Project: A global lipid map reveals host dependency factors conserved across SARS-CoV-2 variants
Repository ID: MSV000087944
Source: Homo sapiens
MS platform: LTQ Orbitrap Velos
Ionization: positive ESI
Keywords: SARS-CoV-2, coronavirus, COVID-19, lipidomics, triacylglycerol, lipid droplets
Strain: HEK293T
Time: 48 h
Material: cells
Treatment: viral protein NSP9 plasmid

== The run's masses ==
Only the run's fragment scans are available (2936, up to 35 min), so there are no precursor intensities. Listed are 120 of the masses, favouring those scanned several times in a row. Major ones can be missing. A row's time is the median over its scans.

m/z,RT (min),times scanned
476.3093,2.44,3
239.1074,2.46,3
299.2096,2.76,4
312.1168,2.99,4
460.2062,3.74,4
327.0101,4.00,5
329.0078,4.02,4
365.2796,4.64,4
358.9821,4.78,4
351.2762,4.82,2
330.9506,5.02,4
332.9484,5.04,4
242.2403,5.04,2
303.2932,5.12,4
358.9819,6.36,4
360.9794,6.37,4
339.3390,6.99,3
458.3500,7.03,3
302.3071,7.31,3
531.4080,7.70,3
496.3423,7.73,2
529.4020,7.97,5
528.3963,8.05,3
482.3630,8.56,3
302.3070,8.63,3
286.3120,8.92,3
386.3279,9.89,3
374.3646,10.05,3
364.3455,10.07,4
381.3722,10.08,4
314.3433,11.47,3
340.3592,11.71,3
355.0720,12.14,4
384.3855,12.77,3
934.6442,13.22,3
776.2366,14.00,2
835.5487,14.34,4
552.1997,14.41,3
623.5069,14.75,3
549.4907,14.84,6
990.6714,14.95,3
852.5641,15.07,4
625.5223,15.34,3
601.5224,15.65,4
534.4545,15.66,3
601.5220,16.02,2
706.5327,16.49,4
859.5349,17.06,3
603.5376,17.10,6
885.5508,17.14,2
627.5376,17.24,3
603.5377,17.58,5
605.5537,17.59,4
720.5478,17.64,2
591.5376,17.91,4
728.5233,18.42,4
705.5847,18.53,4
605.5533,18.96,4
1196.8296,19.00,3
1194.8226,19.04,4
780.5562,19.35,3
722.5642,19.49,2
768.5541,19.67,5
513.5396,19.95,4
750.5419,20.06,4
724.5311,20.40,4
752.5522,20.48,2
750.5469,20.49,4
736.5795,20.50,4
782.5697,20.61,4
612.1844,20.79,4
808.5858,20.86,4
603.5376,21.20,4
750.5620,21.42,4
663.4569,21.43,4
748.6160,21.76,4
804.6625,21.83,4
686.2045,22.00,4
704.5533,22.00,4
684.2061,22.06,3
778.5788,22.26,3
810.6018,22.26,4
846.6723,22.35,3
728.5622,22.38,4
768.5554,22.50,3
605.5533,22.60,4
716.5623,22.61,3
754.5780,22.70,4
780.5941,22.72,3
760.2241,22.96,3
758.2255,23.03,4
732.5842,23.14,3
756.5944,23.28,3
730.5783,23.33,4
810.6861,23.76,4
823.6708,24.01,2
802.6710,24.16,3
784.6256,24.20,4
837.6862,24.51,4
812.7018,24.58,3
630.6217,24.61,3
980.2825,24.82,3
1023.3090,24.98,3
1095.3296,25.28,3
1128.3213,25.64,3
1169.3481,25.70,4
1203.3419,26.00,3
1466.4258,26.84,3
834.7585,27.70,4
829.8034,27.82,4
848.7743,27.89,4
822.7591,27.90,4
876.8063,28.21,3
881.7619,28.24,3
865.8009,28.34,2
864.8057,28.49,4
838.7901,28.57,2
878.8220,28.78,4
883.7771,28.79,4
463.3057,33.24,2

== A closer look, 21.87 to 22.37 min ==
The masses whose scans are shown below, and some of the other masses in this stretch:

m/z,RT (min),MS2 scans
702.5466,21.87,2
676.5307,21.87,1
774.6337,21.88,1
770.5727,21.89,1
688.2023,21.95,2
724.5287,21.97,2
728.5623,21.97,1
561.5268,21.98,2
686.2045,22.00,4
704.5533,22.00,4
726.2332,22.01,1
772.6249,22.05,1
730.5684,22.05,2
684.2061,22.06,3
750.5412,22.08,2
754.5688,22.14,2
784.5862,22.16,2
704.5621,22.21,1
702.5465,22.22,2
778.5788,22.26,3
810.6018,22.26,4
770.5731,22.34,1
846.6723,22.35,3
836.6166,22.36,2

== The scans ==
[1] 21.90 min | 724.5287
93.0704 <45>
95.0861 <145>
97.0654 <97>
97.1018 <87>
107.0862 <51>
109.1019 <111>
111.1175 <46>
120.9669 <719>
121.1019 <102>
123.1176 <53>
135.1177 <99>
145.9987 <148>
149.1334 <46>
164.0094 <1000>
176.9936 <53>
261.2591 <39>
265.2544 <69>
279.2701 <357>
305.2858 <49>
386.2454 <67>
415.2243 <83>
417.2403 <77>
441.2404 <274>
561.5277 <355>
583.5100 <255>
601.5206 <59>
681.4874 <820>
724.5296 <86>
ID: Ion C39H76NNaO7P+, likely [M+Na]+ of C39H76NO7P; structure open. Estimated probability 0.95. Likely class: Glycerophospholipids.
Fragment ions: 93.0704 C7H9+; 95.0861 C7H11+; 97.0654 C6H9O+; 97.1018 C7H13+; 107.0862 C8H11+; 109.1019 C8H13+; 111.1175 C8H15+; 121.1019 C9H13+; 123.1176 C9H15+; 135.1177 C10H15+; 145.9987 C2H6NNaO3P+; 149.1334 C11H17+; 164.0094 C2H8NNaO4P+; 176.9936 C3H7NaO5P+; 265.2544 C18H33O+; 279.2701 C19H35O+; 305.2858 C21H37O+; 386.2454 C18H38NNaO4P+; 415.2243 C19H37NaO6P+; 417.2403 C19H39NaO6P+; 441.2404 C21H39NaO6P+; 561.5277 C37H69O3+; 583.5100 C37H68NaO3+; 601.5206 C37H70NaO4+; 681.4874 C37H71NaO7P+; 724.5296 C39H76NNaO7P+ (precursor)

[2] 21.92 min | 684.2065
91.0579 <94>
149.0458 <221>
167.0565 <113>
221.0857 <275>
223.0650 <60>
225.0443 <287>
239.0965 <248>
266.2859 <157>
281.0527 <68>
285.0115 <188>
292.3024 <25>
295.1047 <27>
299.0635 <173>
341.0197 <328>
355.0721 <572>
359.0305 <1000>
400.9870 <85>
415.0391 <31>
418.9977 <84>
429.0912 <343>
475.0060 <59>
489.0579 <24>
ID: Reads as siloxane background ion. Estimated probability 0.95.

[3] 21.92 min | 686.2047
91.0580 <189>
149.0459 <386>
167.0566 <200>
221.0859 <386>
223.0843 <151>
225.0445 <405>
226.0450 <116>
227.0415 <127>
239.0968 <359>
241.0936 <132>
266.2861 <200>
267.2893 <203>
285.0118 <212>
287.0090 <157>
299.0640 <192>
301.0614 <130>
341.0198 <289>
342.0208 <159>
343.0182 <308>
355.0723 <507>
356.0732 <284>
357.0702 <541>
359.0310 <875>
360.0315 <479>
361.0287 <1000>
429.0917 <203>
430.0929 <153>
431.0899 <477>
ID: Reads as siloxane background ion. Estimated probability 0.95.

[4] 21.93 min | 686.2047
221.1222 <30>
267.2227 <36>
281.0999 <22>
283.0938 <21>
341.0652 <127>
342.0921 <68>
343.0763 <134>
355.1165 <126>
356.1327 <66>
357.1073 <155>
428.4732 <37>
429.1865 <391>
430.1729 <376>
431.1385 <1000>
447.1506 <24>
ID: Reads as siloxane background ion. A better scan would help confirm this. Estimated probability 0.93.

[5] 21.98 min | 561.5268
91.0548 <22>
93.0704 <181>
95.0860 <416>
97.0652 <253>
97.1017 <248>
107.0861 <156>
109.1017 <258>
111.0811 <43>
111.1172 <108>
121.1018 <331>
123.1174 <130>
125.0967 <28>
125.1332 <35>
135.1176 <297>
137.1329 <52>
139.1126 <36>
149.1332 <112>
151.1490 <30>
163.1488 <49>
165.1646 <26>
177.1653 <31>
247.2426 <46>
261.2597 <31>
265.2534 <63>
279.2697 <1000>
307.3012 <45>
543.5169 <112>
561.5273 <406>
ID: Ion formula probably C37H69O3+. Estimated probability 0.87.
Fragment ions: 93.0704 C7H9+; 95.0860 C7H11+; 97.0652 C6H9O+; 97.1017 C7H13+; 107.0861 C8H11+; 109.1017 C8H13+; 111.0811 C7H11O+; 111.1172 C8H15+; 121.1018 C9H13+; 123.1174 C9H15+; 135.1176 C10H15+; 137.1329 C10H17+; 149.1332 C11H17+; 163.1488 C12H19+; 247.2426 C18H31+; 265.2534 C18H33O+; 279.2697 C19H35O+; 307.3012 C21H39O+; 543.5169 C37H67O2+; 561.5273 C37H69O3+ (precursor)

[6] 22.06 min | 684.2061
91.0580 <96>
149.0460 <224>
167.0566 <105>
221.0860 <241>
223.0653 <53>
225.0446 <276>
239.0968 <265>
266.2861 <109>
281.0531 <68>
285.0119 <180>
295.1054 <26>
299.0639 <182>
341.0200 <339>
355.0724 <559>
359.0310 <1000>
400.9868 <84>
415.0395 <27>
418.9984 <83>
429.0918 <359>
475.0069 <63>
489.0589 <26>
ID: Reads as siloxane background ion. Estimated probability 0.95.

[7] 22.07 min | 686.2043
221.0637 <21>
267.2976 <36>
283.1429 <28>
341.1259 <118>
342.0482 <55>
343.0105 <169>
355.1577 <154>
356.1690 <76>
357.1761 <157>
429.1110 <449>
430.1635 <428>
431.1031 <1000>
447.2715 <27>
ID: Reads as siloxane background ion. A better scan would help confirm this. Estimated probability 0.93.

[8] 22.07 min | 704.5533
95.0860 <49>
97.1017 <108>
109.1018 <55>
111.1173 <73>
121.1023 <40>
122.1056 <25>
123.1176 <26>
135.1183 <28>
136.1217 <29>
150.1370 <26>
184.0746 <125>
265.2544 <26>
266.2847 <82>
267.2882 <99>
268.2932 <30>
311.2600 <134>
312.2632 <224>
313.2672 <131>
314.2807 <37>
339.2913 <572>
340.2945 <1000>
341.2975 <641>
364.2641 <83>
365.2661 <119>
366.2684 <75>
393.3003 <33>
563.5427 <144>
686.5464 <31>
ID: Small ions: 111.1173 C8H15+, 109.1018 C8H13+, 97.1017 C7H13+. Formula: undetermined. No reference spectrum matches.

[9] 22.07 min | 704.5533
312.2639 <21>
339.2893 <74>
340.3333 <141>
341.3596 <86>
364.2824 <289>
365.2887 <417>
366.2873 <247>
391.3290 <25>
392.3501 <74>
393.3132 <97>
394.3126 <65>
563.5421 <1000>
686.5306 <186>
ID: Ion formula probably C39H77NO7P+. The selected precursor is its M+2 isotope peak.

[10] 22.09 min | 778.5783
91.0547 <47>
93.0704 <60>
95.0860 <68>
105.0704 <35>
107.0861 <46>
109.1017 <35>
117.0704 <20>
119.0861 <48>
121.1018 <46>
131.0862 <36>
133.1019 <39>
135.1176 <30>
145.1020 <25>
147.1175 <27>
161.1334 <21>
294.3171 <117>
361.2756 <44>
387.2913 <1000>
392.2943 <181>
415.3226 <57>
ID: Ion formula C45H81NO7P+; adduct and structure open. Estimated probability 1.00. Likely class: Glycerophospholipids.
Fragment ions: 91.0547 C7H7+; 93.0704 C7H9+; 95.0860 C7H11+; 107.0861 C8H11+; 119.0861 C9H11+; 121.1018 C9H13+; 294.3171 C20H40N+; 361.2756 C23H37O3+; 387.2913 C25H39O3+; 392.2943 C20H43NO4P+; 415.3226 C27H43O3+

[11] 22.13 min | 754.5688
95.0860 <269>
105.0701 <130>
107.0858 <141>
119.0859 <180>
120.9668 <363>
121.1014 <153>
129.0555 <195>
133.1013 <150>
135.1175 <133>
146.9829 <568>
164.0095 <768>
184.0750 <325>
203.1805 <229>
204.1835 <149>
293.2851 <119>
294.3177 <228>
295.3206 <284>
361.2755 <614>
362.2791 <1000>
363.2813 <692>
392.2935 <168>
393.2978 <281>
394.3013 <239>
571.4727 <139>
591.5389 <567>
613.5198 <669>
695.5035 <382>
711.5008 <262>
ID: Small ions: 135.1175 C10H15+, 129.0555 C6H9O3+, 121.1014 C9H13+, 119.0859 C9H11+, 107.0858 C8H11+, 105.0701 C8H9+, 95.0860 C7H11+. Formula: undetermined. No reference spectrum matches.

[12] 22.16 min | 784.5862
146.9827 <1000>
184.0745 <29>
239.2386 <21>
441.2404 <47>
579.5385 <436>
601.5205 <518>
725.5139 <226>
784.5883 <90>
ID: Ion formula probably C42H84NNaO8P+. Estimated probability 0.63. Likely class: Glycerophospholipids.
Fragment ions: 146.9827 C2H5NaO4P+; 441.2404 C21H39NaO6P+; 579.5385 C37H71O4+; 601.5205 C37H70NaO4+; 725.5139 C39H75NaO8P+; 784.5883 C42H84NNaO8P+ (precursor)

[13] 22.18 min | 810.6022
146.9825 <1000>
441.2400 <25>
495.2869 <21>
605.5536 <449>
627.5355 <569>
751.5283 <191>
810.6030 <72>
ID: Ion formula C44H86NNaO8P+; adduct and structure open. A better scan would help confirm this. Estimated probability 0.92.
Fragment ions: 146.9825 C2H5NaO4P+; 605.5536 C39H73O4+; 627.5355 C39H72NaO4+; 751.5283 C41H77NaO8P+; 810.6030 C44H86NNaO8P+ (precursor)

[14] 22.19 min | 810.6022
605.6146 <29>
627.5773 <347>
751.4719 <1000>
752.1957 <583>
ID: Ion formula probably C44H86NNaO8P+. A better scan would help confirm this. Some main peaks are unassigned, so the spectrum may be mixed.

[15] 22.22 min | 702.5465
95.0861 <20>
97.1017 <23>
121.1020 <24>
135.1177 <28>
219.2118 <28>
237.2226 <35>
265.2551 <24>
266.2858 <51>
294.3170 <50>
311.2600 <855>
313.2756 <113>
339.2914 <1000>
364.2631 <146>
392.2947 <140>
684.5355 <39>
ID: Ion C39H77NO7P+, likely [M+H]+ of C39H76NO7P; structure open. Estimated probability 0.98.
Fragment ions: 266.2858 C18H36N+; 294.3170 C20H40N+; 311.2600 C19H35O3+; 313.2756 C19H37O3+; 339.2914 C21H39O3+; 364.2631 C18H39NO4P+; 392.2947 C20H43NO4P+

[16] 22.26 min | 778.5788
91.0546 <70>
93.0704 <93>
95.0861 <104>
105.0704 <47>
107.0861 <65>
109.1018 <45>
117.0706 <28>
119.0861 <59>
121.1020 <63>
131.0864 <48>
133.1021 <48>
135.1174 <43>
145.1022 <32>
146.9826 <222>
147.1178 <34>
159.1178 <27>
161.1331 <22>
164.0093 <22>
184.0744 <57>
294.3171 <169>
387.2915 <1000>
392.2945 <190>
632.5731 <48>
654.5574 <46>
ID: Ion formula C45H81NO7P+; adduct and structure open. Estimated probability 1.00.
Fragment ions: 91.0546 C7H7+; 93.0704 C7H9+; 95.0861 C7H11+; 105.0704 C8H9+; 107.0861 C8H11+; 109.1018 C8H13+; 119.0861 C9H11+; 121.1020 C9H13+; 131.0864 C10H11+; 133.1021 C10H13+; 135.1174 C10H15+; 184.0744 C5H15NO4P+; 294.3171 C20H40N+; 387.2915 C25H39O3+; 392.2945 C20H43NO4P+

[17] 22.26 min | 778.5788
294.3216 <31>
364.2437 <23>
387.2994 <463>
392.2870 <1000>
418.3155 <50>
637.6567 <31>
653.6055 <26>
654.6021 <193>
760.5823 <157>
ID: Ion formula C45H81NO7P+; adduct and structure open. Estimated probability 0.97. Likely class: Glycerophospholipids.

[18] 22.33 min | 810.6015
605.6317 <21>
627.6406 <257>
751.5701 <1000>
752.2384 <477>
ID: Ion formula C44H86NNaO8P+; adduct and structure open. A better scan would help confirm this. Estimated probability 0.92.
Fragment ions: 751.5701 C44H80O7P+

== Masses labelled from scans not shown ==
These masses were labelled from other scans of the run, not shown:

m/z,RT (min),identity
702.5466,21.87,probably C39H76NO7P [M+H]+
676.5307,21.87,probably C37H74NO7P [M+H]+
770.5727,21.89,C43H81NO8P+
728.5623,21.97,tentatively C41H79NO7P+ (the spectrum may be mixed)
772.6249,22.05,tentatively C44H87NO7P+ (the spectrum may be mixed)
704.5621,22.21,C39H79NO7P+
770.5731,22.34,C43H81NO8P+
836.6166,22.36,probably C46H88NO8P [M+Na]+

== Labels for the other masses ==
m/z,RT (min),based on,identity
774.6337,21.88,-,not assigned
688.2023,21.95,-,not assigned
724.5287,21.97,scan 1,probably C39H76NO7P [M+Na]+
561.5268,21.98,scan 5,tentatively C37H69O3+
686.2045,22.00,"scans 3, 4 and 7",probably a siloxane background ion
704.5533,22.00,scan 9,perhaps an isotope peak of C39H77NO7P+
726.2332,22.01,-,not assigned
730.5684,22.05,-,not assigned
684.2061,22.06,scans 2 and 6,probably a siloxane background ion
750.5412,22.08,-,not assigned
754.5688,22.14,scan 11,not assigned
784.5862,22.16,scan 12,tentatively C42H84NNaO8P+
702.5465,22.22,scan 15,probably C39H76NO7P [M+H]+
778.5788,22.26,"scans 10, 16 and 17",C45H81NO7P+
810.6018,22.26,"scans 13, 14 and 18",probably C44H86NNaO8P+
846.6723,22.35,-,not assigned